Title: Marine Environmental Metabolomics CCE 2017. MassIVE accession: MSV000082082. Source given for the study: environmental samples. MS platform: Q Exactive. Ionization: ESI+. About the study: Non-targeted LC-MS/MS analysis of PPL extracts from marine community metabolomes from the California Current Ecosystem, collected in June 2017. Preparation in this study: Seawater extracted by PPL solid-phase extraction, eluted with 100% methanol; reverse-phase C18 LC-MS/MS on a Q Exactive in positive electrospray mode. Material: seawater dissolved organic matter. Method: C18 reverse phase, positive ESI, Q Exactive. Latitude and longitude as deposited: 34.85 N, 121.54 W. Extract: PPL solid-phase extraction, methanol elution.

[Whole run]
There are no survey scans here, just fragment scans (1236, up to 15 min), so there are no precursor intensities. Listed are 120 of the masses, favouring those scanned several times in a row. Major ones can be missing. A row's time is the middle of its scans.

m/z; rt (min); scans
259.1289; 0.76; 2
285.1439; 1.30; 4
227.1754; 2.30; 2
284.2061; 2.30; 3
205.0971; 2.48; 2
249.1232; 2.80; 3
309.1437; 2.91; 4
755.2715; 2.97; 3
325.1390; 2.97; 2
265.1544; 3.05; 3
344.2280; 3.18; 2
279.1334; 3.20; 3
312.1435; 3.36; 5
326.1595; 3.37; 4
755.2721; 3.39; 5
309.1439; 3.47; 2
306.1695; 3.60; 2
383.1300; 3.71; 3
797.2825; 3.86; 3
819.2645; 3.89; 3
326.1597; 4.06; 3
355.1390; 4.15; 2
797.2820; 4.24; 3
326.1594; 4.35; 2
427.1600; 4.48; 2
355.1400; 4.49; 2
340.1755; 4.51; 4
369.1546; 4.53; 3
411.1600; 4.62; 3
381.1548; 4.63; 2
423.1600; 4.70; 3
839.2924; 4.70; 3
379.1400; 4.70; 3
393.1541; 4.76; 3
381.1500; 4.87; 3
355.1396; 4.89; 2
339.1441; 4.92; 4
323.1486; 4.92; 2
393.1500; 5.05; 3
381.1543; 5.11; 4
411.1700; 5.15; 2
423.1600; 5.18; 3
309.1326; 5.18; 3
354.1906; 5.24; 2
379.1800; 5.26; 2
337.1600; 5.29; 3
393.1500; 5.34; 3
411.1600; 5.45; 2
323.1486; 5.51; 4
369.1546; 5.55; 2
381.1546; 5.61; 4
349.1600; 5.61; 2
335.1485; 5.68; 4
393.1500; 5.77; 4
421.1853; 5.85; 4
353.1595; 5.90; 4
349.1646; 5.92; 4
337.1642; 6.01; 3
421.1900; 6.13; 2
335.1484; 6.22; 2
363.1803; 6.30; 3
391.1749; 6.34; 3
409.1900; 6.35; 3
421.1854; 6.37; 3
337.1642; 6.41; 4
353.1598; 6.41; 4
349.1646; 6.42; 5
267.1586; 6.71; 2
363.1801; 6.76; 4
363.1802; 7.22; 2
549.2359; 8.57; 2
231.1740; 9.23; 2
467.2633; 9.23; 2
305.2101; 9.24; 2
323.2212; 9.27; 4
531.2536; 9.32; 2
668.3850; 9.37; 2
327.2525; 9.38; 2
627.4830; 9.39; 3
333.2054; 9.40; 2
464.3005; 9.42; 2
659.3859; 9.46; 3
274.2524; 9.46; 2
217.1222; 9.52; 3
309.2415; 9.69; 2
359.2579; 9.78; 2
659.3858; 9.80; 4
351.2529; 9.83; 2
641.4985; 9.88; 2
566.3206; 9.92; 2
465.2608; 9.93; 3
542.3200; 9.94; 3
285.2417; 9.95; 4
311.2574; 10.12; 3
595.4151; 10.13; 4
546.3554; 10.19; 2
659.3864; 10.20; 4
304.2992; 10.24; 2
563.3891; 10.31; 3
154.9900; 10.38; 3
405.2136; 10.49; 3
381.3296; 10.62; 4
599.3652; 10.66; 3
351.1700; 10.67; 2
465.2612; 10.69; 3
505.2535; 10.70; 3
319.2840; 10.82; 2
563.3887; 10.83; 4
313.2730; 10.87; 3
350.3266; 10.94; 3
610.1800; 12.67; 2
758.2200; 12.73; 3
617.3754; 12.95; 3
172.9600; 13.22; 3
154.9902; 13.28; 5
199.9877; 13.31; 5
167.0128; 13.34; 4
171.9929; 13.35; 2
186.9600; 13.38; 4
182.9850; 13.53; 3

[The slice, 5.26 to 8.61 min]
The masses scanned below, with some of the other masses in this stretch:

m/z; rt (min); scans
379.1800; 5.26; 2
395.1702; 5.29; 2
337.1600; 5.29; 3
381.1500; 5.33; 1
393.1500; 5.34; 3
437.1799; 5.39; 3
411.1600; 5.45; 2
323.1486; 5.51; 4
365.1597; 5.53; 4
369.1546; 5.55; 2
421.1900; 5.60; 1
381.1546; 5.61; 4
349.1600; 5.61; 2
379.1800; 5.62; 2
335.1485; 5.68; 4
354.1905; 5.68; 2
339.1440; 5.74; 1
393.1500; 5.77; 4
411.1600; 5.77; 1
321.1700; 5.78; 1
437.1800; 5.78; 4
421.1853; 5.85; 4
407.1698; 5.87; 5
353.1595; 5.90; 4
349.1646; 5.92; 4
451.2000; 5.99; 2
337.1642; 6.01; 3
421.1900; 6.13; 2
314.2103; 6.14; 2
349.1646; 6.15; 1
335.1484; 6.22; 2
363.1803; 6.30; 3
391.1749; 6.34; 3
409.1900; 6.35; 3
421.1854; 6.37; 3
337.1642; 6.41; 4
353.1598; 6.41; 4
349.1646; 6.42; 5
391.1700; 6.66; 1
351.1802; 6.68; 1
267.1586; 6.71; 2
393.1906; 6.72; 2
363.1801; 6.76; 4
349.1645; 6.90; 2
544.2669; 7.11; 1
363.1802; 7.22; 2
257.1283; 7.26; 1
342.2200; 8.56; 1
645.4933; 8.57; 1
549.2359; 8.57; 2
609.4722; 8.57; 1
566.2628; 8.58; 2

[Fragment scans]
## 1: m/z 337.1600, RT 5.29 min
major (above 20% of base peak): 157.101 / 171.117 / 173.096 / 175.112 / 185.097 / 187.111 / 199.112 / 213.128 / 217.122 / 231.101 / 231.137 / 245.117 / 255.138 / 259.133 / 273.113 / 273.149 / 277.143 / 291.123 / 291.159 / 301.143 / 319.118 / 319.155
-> Probably not a sample metabolite as such: calcium adduct ion, CaC13H31NO4S+. Estimated probability 0.70.

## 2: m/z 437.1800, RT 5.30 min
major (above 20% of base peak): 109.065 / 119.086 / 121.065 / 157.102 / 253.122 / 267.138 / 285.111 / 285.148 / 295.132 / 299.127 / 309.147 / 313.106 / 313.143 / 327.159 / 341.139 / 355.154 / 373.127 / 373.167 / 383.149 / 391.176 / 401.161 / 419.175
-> Likely formula C22H28O9 ([M+H]+, ion C22H29O9+). Estimated probability 0.85.
Annotated peaks: m/z 401.161 C22H25O7+; m/z 391.176 C21H27O7+; m/z 383.149 C22H23O6+; m/z 373.127 C20H21O7+; m/z 355.154 C21H23O5+; m/z 341.139 C20H21O5+; m/z 327.159 C20H23O4+; m/z 313.143 C19H21O4+; m/z 309.147 C20H21O3+; m/z 299.127 C18H19O4+; m/z 295.132 C19H19O3+; m/z 285.148 C18H21O3+; m/z 285.111 C17H17O4+; m/z 267.138 C18H19O2+; m/z 253.122 C17H17O2+; m/z 157.102 C12H13+; m/z 121.065 C8H9O+; m/z 119.086 C9H11+; m/z 109.065 C7H9O+

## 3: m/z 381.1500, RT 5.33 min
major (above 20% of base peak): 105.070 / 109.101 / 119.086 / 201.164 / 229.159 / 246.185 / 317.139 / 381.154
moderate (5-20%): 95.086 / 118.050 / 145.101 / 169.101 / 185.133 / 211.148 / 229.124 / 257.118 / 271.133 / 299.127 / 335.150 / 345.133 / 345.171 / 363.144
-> Small ions: 169.101 C13H13+, 119.086 C9H11+, 118.050 C4H8NO3+, 109.101 C8H13+, 105.070 C8H9+, 95.086 C7H11+. Formula: undetermined. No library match.

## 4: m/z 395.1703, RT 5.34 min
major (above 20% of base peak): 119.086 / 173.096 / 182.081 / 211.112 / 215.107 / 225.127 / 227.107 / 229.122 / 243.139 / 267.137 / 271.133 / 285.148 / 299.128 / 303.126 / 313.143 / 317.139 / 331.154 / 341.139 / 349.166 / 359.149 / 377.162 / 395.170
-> Likely formula C20H26O8 ([M+H]+, ion C20H27O8+). Estimated probability 0.94. Class: Prenol lipids.
Annotated peaks: m/z 395.170 C20H27O8+ (precursor); m/z 359.149 C20H23O6+; m/z 349.166 C19H25O6+; m/z 341.139 C20H21O5+; m/z 331.154 C19H23O5+; m/z 317.139 C18H21O5+; m/z 313.143 C19H21O4+; m/z 299.128 C18H19O4+; m/z 285.148 C18H21O3+; m/z 271.133 C17H19O3+; m/z 267.137 C18H19O2+; m/z 243.139 C16H19O2+; m/z 229.122 C15H17O2+; m/z 227.107 C15H15O2+; m/z 225.127 C16H17O+; m/z 215.107 C14H15O2+; m/z 211.112 C15H15O+; m/z 173.096 C12H13O+; m/z 119.086 C9H11+

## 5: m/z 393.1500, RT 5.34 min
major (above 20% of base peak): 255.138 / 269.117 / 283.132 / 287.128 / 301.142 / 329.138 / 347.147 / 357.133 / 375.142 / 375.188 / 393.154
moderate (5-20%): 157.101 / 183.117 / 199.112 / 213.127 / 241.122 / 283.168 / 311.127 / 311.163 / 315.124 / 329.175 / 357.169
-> Probably not a sample metabolite as such: calcium adduct ion, CaC15H31NO6S+. Estimated probability 0.52.

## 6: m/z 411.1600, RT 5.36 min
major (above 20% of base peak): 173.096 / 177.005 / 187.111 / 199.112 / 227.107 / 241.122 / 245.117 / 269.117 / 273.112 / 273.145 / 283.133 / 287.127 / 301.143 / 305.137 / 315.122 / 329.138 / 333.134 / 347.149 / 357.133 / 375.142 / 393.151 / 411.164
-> Probably not a sample metabolite as such: calcium adduct ion, CaC15H33NO7S+. A better scan would help confirm this. Estimated probability 0.71.

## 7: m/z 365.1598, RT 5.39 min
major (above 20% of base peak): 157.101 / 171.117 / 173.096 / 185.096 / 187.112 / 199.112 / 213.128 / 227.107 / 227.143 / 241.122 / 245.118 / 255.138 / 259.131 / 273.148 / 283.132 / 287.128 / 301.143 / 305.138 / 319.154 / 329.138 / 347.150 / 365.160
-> Likely formula C19H24O7 ([M+H]+, ion C19H25O7+). Estimated probability 0.87.
Annotated peaks: m/z 365.160 C19H25O7+ (precursor); m/z 347.150 C19H23O6+; m/z 329.138 C19H21O5+; m/z 319.154 C18H23O5+; m/z 305.138 C17H21O5+; m/z 301.143 C18H21O4+; m/z 287.128 C17H19O4+; m/z 283.132 C18H19O3+; m/z 273.148 C17H21O3+; m/z 255.138 C17H19O2+; m/z 245.118 C15H17O3+; m/z 241.122 C16H17O2+; m/z 227.143 C16H19O+; m/z 227.107 C15H15O2+; m/z 213.128 C15H17O+; m/z 199.112 C14H15O+; m/z 187.112 C13H15O+; m/z 185.096 C13H13O+; m/z 173.096 C12H13O+; m/z 171.117 C13H15+; m/z 157.101 C12H13+

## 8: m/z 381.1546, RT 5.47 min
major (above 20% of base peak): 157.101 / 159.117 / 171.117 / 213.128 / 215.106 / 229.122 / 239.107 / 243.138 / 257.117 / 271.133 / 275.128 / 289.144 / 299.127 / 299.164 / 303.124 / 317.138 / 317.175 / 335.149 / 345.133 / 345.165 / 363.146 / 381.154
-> Likely formula C19H24O8 ([M+H]+, ion C19H25O8+). Estimated probability 0.96.
Annotated peaks: m/z 381.154 C19H25O8+ (precursor); m/z 345.133 C19H21O6+; m/z 335.149 C18H23O6+; m/z 317.138 C18H21O5+; m/z 303.124 C17H19O5+; m/z 299.127 C18H19O4+; m/z 289.144 C17H21O4+; m/z 275.128 C16H19O4+; m/z 271.133 C17H19O3+; m/z 257.117 C16H17O3+; m/z 243.138 C16H19O2+; m/z 239.107 C16H15O2+; m/z 229.122 C15H17O2+; m/z 215.106 C14H15O2+; m/z 213.128 C15H17O+; m/z 171.117 C13H15+; m/z 159.117 C12H15+; m/z 157.101 C12H13+

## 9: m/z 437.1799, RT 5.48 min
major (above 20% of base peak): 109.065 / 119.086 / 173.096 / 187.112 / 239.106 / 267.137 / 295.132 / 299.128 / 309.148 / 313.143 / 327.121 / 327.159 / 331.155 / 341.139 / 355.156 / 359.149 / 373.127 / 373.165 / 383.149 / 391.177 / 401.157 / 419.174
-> Likely formula C22H28O9 ([M+H]+, ion C22H29O9+). Estimated probability 0.85.
Annotated peaks: m/z 391.177 C21H27O7+; m/z 383.149 C22H23O6+; m/z 373.165 C21H25O6+; m/z 373.127 C20H21O7+; m/z 359.149 C20H23O6+; m/z 341.139 C20H21O5+; m/z 331.155 C19H23O5+; m/z 327.159 C20H23O4+; m/z 327.121 C19H19O5+; m/z 313.143 C19H21O4+; m/z 309.148 C20H21O3+; m/z 299.128 C18H19O4+; m/z 295.132 C19H19O3+; m/z 267.137 C18H19O2+; m/z 239.106 C16H15O2+; m/z 187.112 C13H15O+; m/z 173.096 C12H13O+; m/z 119.086 C9H11+; m/z 109.065 C7H9O+

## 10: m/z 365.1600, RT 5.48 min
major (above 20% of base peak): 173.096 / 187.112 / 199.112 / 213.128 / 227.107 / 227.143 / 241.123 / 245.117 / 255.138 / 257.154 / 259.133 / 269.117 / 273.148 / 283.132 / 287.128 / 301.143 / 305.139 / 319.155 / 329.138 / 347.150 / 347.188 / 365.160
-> Likely formula C19H24O7 ([M+H]+, ion C19H25O7+). Estimated probability 0.88.
Annotated peaks: m/z 365.160 C19H25O7+ (precursor); m/z 347.150 C19H23O6+; m/z 329.138 C19H21O5+; m/z 319.155 C18H23O5+; m/z 305.139 C17H21O5+; m/z 301.143 C18H21O4+; m/z 287.128 C17H19O4+; m/z 283.132 C18H19O3+; m/z 273.148 C17H21O3+; m/z 269.117 C17H17O3+; m/z 259.133 C16H19O3+; m/z 257.154 C17H21O2+; m/z 255.138 C17H19O2+; m/z 245.117 C15H17O3+; m/z 241.123 C16H17O2+; m/z 227.143 C16H19O+; m/z 227.107 C15H15O2+; m/z 213.128 C15H17O+; m/z 199.112 C14H15O+; m/z 187.112 C13H15O+; m/z 173.096 C12H13O+

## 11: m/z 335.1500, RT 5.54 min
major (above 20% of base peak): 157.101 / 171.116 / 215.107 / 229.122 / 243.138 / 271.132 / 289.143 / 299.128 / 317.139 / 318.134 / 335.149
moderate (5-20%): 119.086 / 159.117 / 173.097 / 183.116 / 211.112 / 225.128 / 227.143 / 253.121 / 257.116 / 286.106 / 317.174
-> Likely formula C18H22O6 ([M+H]+, ion C18H23O6+). Estimated probability 0.75.
Annotated peaks: m/z 335.149 C18H23O6+ (precursor); m/z 317.139 C18H21O5+; m/z 299.128 C18H19O4+; m/z 289.143 C17H21O4+; m/z 271.132 C17H19O3+; m/z 243.138 C16H19O2+; m/z 229.122 C15H17O2+; m/z 227.143 C16H19O+; m/z 225.128 C16H17O+; m/z 215.107 C14H15O2+; m/z 211.112 C15H15O+; m/z 183.116 C14H15+; m/z 173.097 C12H13O+; m/z 171.116 C13H15+; m/z 159.117 C12H15+; m/z 157.101 C12H13+; m/z 119.086 C9H11+

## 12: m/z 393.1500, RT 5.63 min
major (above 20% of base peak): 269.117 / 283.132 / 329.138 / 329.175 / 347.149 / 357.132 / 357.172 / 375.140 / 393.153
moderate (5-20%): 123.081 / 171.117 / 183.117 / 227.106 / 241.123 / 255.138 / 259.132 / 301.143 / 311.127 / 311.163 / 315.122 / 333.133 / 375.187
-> Probably not a sample metabolite as such: calcium adduct ion, CaC15H31NO6S+. Estimated probability 0.52.

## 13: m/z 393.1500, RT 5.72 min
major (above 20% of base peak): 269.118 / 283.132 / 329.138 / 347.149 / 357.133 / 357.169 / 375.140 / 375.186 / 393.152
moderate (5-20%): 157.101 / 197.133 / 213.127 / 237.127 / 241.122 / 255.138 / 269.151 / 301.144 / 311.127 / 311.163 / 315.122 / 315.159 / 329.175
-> Probably not a sample metabolite as such: calcium adduct ion, CaC15H31NO6S+. Estimated probability 0.52.

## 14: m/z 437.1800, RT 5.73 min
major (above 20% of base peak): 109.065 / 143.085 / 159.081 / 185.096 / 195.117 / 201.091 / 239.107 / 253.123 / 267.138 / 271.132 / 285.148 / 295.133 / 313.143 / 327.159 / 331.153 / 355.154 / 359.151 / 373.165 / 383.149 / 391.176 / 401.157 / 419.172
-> Likely formula C22H28O9 ([M+H]+, ion C22H29O9+). Estimated probability 0.84.
Annotated peaks: m/z 391.176 C21H27O7+; m/z 383.149 C22H23O6+; m/z 373.165 C21H25O6+; m/z 359.151 C20H23O6+; m/z 355.154 C21H23O5+; m/z 331.153 C19H23O5+; m/z 327.159 C20H23O4+; m/z 313.143 C19H21O4+; m/z 295.133 C19H19O3+; m/z 285.148 C18H21O3+; m/z 271.132 C17H19O3+; m/z 267.138 C18H19O2+; m/z 253.123 C17H17O2+; m/z 239.107 C16H15O2+; m/z 201.091 C13H13O2+; m/z 195.117 C15H15+; m/z 185.096 C13H13O+; m/z 159.081 C11H11O+; m/z 143.085 C11H11+; m/z 109.065 C7H9O+

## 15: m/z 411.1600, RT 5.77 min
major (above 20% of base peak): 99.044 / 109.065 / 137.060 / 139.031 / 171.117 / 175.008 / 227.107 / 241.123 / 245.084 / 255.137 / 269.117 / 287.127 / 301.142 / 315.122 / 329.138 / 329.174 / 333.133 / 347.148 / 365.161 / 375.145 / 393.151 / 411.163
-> Probably not a sample metabolite as such: calcium adduct ion, CaC15H33NO7S+. A better scan would help confirm this. Estimated probability 0.71.

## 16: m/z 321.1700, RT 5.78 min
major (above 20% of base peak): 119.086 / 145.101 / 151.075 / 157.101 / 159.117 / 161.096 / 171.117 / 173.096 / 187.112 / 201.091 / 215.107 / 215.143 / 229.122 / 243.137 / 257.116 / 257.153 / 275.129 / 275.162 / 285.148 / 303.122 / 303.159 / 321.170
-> Likely formula C18H24O5 ([M+H]+, ion C18H25O5+). Estimated probability 0.86.
Annotated peaks: m/z 321.170 C18H25O5+ (precursor); m/z 303.159 C18H23O4+; m/z 285.148 C18H21O3+; m/z 275.129 C16H19O4+; m/z 257.153 C17H21O2+; m/z 257.116 C16H17O3+; m/z 243.137 C16H19O2+; m/z 229.122 C15H17O2+; m/z 215.143 C15H19O+; m/z 215.107 C14H15O2+; m/z 201.091 C13H13O2+; m/z 187.112 C13H15O+; m/z 173.096 C12H13O+; m/z 171.117 C13H15+; m/z 161.096 C11H13O+; m/z 159.117 C12H15+; m/z 157.101 C12H13+; m/z 151.075 C9H11O2+; m/z 119.086 C9H11+

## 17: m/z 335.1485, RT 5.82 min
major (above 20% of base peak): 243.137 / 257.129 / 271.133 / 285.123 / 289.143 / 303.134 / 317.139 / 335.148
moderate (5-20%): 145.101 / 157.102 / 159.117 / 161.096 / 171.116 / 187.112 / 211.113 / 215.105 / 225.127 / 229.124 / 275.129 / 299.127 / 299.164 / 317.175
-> Likely formula C18H22O6 ([M+H]+, ion C18H23O6+). Estimated probability 0.85.
Annotated peaks: m/z 335.148 C18H23O6+ (precursor); m/z 317.139 C18H21O5+; m/z 299.127 C18H19O4+; m/z 289.143 C17H21O4+; m/z 275.129 C16H19O4+; m/z 271.133 C17H19O3+; m/z 243.137 C16H19O2+; m/z 225.127 C16H17O+; m/z 211.113 C15H15O+; m/z 187.112 C13H15O+; m/z 171.116 C13H15+; m/z 161.096 C11H13O+; m/z 159.117 C12H15+; m/z 157.102 C12H13+

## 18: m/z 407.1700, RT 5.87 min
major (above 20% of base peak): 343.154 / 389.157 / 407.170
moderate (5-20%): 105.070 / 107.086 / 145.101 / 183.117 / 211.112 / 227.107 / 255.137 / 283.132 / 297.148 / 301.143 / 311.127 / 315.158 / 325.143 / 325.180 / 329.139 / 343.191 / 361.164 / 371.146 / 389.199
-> Likely formula C21H26O8 ([M+H]+, ion C21H27O8+). Estimated probability 0.83.
Annotated peaks: m/z 407.170 C21H27O8+ (precursor); m/z 361.164 C20H25O6+; m/z 343.154 C20H23O5+; m/z 329.139 C19H21O5+; m/z 325.143 C20H21O4+; m/z 315.158 C19H23O4+; m/z 311.127 C19H19O4+; m/z 301.143 C18H21O4+; m/z 297.148 C19H21O3+; m/z 283.132 C18H19O3+; m/z 255.137 C17H19O2+; m/z 227.107 C15H15O2+; m/z 211.112 C15H15O+; m/z 183.117 C14H15+; m/z 107.086 C8H11+; m/z 105.070 C8H9+

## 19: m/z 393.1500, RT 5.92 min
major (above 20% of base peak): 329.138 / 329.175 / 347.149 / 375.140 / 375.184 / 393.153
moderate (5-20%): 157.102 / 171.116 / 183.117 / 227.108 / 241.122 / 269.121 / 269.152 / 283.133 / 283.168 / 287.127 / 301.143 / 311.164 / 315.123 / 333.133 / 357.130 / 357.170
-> Probably not a sample metabolite as such: calcium adduct ion, CaC15H31NO6S+. Estimated probability 0.52.

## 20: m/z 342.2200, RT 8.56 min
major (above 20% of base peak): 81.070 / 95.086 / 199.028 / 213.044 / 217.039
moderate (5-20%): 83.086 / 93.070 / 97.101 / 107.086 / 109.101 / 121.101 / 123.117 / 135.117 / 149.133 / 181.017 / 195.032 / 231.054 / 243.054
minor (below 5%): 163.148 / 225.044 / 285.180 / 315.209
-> Small ions: 149.133 C11H17+, 135.117 C10H15+, 123.117 C9H15+, 121.101 C9H13+, 109.101 C8H13+, 107.086 C8H11+, 97.101 C7H13+, 95.086 C7H11+, 93.070 C7H9+, 83.086 C6H11+, 81.070 C6H9+. Formula: undetermined. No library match.

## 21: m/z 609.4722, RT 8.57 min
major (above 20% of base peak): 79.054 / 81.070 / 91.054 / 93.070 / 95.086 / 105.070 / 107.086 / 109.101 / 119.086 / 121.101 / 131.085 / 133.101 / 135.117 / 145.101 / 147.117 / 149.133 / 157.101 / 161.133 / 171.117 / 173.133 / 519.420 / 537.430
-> Ion formula probably C36H65O7+. Estimated probability 0.55.
Annotated peaks: m/z 537.430 C36H57O3+; m/z 519.420 C36H55O2+; m/z 173.133 C13H17+; m/z 171.117 C13H15+; m/z 161.133 C12H17+; m/z 157.101 C12H13+; m/z 149.133 C11H17+; m/z 147.117 C11H15+; m/z 135.117 C10H15+; m/z 133.101 C10H13+; m/z 131.085 C10H11+; m/z 121.101 C9H13+; m/z 119.086 C9H11+; m/z 109.101 C8H13+; m/z 107.086 C8H11+; m/z 105.070 C8H9+; m/z 95.086 C7H11+; m/z 93.070 C7H9+; m/z 91.054 C7H7+; m/z 81.070 C6H9+; m/z 79.054 C6H7+

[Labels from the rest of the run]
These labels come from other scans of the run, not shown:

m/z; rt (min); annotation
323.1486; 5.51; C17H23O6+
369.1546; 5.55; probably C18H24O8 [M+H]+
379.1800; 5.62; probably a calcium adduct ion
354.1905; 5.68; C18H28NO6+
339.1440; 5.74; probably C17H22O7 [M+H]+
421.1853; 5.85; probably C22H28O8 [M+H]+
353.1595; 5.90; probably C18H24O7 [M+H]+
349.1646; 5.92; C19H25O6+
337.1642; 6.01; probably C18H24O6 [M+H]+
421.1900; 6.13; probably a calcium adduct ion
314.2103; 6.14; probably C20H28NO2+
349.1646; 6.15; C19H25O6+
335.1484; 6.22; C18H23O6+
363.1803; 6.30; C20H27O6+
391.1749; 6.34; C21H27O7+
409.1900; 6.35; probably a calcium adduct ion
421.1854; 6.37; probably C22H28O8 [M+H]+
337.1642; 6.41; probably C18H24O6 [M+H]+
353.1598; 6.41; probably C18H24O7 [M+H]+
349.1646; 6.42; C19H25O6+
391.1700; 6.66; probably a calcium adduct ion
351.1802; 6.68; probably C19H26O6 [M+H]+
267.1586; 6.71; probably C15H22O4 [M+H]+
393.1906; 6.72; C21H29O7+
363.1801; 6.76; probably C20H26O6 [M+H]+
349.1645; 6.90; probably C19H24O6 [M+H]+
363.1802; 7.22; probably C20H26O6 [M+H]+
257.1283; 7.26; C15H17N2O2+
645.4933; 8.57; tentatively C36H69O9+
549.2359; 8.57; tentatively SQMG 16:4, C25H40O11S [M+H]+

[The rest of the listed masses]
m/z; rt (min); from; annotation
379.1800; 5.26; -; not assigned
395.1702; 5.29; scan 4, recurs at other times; probably C20H26O8 [M+H]+ (perhaps background, or a peak's tail)
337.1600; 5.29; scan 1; probably a calcium adduct ion
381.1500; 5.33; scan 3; not assigned
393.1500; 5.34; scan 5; probably a calcium adduct ion
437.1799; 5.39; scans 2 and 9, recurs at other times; probably C22H28O9 [M+H]+ (perhaps background, or a peak's tail)
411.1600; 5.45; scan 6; probably a calcium adduct ion
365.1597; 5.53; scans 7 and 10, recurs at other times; probably C19H24O7 [M+H]+ (perhaps background, or a peak's tail)
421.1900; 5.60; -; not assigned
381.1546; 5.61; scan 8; probably C19H24O8 [M+H]+
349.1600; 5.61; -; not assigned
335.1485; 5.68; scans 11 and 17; probably C18H22O6 [M+H]+
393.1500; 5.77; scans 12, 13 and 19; probably a calcium adduct ion
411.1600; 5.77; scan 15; probably a calcium adduct ion
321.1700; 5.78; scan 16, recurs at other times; probably C18H24O5 [M+H]+ (perhaps background, or a peak's tail)
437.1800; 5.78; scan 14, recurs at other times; probably C22H28O9 [M+H]+ (perhaps background, or a peak's tail)
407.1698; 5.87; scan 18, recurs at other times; probably C21H26O8 [M+H]+ (perhaps background, or a peak's tail)
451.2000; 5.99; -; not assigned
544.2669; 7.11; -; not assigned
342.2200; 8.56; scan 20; not assigned
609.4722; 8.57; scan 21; tentatively C36H65O7+
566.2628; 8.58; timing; probably [M+NH4]+ of the molecule that gives 549.2359 (tentatively SQMG 16:4)

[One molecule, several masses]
- At 8.57 min, 2 masses probably come from one molecule, tentatively SQMG 16:4 (C25H40O11S): 549.2359 [M+H]+ and 566.2628 [M+NH4]+.